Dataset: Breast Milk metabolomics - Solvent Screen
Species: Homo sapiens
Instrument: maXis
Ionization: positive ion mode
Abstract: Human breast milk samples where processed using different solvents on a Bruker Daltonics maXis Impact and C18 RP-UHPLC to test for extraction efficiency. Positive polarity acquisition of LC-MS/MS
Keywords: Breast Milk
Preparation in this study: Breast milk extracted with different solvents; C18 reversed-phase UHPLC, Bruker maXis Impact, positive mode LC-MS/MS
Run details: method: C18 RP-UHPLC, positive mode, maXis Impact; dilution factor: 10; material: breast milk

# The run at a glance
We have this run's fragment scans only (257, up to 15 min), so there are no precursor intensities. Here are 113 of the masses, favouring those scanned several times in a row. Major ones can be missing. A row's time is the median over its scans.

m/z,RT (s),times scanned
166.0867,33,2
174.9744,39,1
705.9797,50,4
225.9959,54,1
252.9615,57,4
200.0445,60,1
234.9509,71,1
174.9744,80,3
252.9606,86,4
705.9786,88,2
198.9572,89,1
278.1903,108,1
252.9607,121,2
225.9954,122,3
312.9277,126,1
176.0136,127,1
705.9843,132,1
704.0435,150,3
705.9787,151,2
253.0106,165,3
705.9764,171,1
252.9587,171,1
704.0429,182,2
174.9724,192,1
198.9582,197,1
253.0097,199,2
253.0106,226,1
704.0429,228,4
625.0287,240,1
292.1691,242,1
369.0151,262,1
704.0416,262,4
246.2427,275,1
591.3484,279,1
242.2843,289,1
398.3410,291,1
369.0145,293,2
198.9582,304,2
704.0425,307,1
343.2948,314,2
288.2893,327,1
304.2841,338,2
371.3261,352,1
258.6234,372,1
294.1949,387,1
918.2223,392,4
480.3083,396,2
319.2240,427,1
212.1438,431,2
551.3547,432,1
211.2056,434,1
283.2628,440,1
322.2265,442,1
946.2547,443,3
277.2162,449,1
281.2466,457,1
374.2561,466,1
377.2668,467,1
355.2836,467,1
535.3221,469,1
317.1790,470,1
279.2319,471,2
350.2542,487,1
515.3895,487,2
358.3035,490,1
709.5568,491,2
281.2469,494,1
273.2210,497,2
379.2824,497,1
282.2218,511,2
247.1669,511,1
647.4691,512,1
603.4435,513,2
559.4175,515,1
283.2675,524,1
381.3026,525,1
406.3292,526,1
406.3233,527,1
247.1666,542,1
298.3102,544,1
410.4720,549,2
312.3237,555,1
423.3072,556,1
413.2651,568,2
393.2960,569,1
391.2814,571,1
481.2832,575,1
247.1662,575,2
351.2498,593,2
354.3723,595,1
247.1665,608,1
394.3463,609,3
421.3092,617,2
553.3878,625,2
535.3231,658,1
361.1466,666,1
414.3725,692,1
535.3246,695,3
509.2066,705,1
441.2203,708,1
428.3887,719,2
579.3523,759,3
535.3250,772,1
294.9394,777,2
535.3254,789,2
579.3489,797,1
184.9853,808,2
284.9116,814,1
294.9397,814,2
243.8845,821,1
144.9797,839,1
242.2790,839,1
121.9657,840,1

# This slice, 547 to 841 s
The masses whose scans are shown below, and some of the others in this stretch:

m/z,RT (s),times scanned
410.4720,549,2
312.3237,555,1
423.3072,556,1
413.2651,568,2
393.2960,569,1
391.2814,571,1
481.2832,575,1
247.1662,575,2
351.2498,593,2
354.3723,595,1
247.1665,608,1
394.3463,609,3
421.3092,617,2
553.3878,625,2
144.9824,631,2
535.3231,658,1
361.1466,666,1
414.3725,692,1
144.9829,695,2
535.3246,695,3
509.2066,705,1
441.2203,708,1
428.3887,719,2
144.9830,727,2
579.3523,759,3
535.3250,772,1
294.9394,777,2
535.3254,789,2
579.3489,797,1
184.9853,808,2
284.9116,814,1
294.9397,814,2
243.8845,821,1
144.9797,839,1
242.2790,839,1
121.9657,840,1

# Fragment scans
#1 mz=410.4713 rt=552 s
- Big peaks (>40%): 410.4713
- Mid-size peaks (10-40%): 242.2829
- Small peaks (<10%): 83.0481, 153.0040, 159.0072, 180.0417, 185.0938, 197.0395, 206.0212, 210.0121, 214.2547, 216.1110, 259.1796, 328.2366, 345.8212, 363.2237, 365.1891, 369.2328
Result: Tentative composition C28H60N+.

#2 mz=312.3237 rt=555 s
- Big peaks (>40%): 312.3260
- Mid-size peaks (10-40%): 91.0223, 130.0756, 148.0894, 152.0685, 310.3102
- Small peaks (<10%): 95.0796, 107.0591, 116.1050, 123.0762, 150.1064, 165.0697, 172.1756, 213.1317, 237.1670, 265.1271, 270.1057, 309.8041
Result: Unknown.

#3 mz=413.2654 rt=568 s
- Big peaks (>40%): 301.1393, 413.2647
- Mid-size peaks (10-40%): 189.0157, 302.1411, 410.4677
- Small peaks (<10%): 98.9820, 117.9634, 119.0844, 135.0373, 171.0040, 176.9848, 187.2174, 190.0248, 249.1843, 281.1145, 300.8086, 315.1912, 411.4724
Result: [M+Na]+ of C24H38O4; a weak lead is Dioctyl Phthalate, CCCCCCCCOC(=O)c1ccccc1C(=O)OCCCCCCCC or something close to it.

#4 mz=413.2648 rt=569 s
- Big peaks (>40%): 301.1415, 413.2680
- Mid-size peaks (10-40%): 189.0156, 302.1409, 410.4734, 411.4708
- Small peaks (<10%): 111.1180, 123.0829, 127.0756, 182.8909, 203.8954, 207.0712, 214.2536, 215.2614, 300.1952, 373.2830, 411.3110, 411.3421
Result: Tentative composition C24H38NaO4+.

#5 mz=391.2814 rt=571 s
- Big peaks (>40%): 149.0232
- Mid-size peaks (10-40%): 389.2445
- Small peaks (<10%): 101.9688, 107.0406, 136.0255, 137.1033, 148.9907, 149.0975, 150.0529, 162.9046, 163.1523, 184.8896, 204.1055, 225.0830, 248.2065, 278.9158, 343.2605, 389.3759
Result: Appears at about the same time as scan 3, and together they fit one molecule, C24H38O4, as [M+Na]+ there and [M+H]+ here. So this ion is probably C24H39O4+.
Peak formulas, by exact mass: 149.0232 C8H5O3+ | 149.0975 C10H13O+ | 343.2605 C23H35O2+

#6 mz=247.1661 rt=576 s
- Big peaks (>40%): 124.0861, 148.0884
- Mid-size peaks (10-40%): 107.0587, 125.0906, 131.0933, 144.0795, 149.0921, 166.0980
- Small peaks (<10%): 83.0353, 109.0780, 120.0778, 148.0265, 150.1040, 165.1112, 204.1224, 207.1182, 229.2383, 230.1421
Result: Tentative composition C12H19N6+.
Peak formulas, by exact mass: 107.0587 C6H7N2+ | 124.0861 C6H10N3+ | 204.1224 C10H14N5+

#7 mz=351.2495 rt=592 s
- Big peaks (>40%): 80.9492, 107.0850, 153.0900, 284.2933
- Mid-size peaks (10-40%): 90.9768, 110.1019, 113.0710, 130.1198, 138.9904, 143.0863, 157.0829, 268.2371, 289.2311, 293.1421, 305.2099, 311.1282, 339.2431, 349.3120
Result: Tentative composition C21H35O4+. The call may need more than this one scan. Much of the strong signal is not assigned to this ion.

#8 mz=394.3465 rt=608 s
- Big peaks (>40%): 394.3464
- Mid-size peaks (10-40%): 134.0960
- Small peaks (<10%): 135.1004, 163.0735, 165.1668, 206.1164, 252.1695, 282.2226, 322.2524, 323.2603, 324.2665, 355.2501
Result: Likely DODPA, CC(C)(C)CC(C)(C)c1ccc(Nc2ccc(C(C)(C)CC(C)(C)C)cc2)cc1 (C28H43N, [M+H]+).
Possible structures for C28H43N [M+H]+ (probability): DODPA, CC(C)(C)CC(C)(C)c1ccc(Nc2ccc(C(C)(C)CC(C)(C)C)cc2)cc1, p=0.70 | CCCCCC(C)(C)c1ccc(Nc2ccc(C(C)(C)CCCCC)cc2)cc1, p=0.12 | CCC(C)(C)C(C)(C)c1ccc(Nc2ccc(C(C)(C)C(C)(C)CC)cc2)cc1, p=0.04 | none of these, p=0.14
Peak formulas, by exact mass: 134.0960 C9H12N+ | 282.2226 C20H28N+ from *c1ccc(Nc2ccc(C(C)(C)CC(C)(C)C)cc2)cc1 | 322.2524 C23H32N+ from *C(C)(C)c1ccc(Nc2ccc(C(C)(C)CC(C)(C)C)cc2)cc1 | 394.3464 precursor

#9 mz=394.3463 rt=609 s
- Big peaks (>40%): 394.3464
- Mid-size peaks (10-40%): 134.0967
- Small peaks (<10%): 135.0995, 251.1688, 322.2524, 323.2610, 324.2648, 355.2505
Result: Likely DODPA, CC(C)(C)CC(C)(C)c1ccc(Nc2ccc(C(C)(C)CC(C)(C)C)cc2)cc1 (C28H43N, [M+H]+). Class: Benzene and substituted derivatives.
Possible structures for C28H43N [M+H]+ (probability): DODPA, CC(C)(C)CC(C)(C)c1ccc(Nc2ccc(C(C)(C)CC(C)(C)C)cc2)cc1, p=0.71 | CCCCCC(C)(C)c1ccc(Nc2ccc(C(C)(C)CCCCC)cc2)cc1, p=0.12 | CCC(C)(C)C(C)(C)c1ccc(Nc2ccc(C(C)(C)C(C)(C)CC)cc2)cc1, p=0.04 | none of these, p=0.13
Peak formulas, by exact mass: 134.0967 C9H12N+ | 322.2524 C23H32N+ from *C(C)(C)c1ccc(Nc2ccc(C(C)(C)CC(C)(C)C)cc2)cc1 | 394.3464 precursor

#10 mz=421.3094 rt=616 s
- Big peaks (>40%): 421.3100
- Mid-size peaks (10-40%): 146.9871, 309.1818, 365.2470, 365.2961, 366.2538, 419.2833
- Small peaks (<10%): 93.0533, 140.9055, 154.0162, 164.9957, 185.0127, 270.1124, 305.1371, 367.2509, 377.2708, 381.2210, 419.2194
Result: Losses from the precursor: C4H8 to 365.2470. Low-mass fragments fit 93.0533 C3H9O3+.

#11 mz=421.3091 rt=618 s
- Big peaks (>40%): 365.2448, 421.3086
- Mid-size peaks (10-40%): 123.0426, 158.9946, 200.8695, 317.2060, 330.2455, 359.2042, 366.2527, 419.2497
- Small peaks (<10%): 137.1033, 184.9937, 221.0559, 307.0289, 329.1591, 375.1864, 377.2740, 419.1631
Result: Losses from the precursor: C4H8 to 365.2448, C3H9NO2 to 330.2455.

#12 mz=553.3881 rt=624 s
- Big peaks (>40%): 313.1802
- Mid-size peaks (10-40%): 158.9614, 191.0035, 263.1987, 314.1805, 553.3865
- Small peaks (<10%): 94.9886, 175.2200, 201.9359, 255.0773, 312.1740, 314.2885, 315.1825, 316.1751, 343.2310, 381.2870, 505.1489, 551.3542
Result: Tentative composition C30H58NaO5S+. A better scan would help confirm this.
Possible structures for C30H58O5S [M+Na]+ (probability): Didodecyl 3,3'-sulphinylbispropionate, CCCCCCCCCCCCOC(=O)CC[S+]([O-])CCC(=O)OCCCCCCCCCCCC, p=0.24 | none of these, p=0.76
Peak formulas, by exact mass: 343.2310 C19H35O3S+ | 553.3865 precursor

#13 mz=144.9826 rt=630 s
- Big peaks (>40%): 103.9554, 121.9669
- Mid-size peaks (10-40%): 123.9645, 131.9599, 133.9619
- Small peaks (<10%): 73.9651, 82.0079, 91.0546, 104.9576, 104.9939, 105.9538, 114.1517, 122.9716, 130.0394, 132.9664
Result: Reads as inorganic or metal-containing ion.

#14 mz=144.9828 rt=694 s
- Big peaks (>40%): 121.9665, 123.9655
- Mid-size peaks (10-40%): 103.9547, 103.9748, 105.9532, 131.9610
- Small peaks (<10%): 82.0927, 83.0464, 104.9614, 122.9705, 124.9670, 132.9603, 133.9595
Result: Reads as inorganic or metal-containing ion.

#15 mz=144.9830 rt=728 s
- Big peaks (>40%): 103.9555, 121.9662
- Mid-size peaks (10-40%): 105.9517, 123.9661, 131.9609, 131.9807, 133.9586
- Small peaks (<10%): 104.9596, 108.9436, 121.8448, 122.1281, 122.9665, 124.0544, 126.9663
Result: Reads as inorganic or metal-containing ion.

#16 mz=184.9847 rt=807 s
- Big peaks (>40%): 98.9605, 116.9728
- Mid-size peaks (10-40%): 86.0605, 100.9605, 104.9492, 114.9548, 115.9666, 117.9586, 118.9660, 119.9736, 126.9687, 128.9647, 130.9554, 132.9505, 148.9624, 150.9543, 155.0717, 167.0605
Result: Reads as inorganic or metal-containing ion.

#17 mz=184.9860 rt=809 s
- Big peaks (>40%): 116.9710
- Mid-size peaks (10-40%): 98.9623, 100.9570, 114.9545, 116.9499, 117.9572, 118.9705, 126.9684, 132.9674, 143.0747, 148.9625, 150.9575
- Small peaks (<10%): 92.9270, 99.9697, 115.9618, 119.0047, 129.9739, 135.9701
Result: Reads as inorganic or metal-containing ion.

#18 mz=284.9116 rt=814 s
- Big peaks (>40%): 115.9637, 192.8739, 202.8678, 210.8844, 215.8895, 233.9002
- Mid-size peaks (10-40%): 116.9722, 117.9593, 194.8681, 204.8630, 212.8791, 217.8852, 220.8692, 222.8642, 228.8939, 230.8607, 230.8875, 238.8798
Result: Reads as inorganic or metal-containing ion.

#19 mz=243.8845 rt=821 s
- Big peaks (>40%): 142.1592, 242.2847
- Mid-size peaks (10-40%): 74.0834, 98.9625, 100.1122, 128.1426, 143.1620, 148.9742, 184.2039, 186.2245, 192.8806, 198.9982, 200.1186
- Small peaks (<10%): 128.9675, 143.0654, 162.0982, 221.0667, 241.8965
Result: Unknown.

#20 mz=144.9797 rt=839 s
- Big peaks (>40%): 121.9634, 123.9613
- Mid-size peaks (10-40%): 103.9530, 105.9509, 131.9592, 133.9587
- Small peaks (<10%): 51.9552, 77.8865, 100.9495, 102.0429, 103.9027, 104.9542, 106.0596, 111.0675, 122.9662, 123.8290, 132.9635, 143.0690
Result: Reads as inorganic or metal-containing ion.

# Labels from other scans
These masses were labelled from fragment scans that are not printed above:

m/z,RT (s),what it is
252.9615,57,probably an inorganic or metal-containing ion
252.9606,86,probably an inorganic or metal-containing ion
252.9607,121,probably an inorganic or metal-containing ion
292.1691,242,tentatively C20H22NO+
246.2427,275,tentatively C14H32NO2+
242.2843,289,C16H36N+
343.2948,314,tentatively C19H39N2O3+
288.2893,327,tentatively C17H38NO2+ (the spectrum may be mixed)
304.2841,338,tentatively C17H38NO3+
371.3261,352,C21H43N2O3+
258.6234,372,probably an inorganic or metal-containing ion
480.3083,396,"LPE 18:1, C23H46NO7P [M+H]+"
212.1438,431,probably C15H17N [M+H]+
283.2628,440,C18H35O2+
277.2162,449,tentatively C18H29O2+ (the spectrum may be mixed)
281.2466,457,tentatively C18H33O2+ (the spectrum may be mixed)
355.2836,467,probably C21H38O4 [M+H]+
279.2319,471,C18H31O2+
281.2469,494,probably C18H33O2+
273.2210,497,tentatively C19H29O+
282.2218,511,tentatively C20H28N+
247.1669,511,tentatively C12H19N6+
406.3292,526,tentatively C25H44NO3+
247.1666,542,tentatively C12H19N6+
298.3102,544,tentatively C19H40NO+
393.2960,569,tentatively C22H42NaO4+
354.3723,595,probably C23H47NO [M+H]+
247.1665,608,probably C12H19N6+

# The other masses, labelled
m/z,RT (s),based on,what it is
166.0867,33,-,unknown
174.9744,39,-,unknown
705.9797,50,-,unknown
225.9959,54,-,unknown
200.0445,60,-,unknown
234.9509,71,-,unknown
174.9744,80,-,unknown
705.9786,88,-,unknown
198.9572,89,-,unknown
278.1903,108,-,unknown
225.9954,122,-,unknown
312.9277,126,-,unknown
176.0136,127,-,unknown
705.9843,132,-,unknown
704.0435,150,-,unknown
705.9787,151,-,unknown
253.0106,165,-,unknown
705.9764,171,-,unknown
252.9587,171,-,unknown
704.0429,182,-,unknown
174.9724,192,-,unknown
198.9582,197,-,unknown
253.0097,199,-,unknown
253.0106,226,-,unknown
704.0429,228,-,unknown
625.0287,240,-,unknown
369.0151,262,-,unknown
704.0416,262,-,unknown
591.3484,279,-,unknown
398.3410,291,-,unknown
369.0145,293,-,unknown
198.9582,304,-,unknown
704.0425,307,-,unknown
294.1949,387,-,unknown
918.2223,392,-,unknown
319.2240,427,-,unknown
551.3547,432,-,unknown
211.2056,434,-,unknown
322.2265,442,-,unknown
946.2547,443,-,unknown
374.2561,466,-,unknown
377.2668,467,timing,probably [M+Na]+ of the molecule that gives 355.2836 (C21H38O4)
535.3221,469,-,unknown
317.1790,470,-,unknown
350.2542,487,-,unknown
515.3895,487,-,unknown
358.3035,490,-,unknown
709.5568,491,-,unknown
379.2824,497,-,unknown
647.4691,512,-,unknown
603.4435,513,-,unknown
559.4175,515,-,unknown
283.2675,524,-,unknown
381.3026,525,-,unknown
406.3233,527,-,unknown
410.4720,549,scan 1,tentatively C28H60N+
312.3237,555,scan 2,unknown
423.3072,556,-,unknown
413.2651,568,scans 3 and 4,"tentatively Dioctyl Phthalate or an isomer, C24H38O4 [M+Na]+, usually a lab contaminant"
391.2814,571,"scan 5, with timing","probably [M+H]+ of the molecule that gives 413.2651 (tentatively Dioctyl Phthalate or an isomer), usually a lab contaminant"
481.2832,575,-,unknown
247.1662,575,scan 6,tentatively C12H19N6+
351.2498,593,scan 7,tentatively C21H35O4+ (the spectrum may be mixed)
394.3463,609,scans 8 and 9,"likely DODPA, C28H43N [M+H]+, usually a lab contaminant"
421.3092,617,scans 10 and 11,unknown
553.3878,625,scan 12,tentatively C30H58NaO5S+
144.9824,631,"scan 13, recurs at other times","probably an inorganic or metal-containing ion (perhaps background, or a peak's tail)"
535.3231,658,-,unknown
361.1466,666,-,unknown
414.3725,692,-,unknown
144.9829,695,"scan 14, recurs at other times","probably an inorganic or metal-containing ion (perhaps background, or a peak's tail)"
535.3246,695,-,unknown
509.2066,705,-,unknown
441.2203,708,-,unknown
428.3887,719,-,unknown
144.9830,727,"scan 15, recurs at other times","probably an inorganic or metal-containing ion (perhaps background, or a peak's tail)"
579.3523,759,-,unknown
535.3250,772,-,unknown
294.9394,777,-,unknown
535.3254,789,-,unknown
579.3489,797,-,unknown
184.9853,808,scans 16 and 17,probably an inorganic or metal-containing ion
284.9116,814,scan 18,probably an inorganic or metal-containing ion
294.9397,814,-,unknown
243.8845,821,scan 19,unknown
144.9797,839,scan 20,probably an inorganic or metal-containing ion
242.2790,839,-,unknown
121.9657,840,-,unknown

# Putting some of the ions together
- At 467 s, 2 masses probably come from one molecule, C21H38O4: 355.2836 [M+H]+ and 377.2668 [M+Na]+.
- At 568 s, 2 masses probably come from one molecule, tentatively Dioctyl Phthalate or an isomer (C24H38O4), usually a lab contaminant: 413.2651 [M+Na]+ and 391.2814 [M+H]+.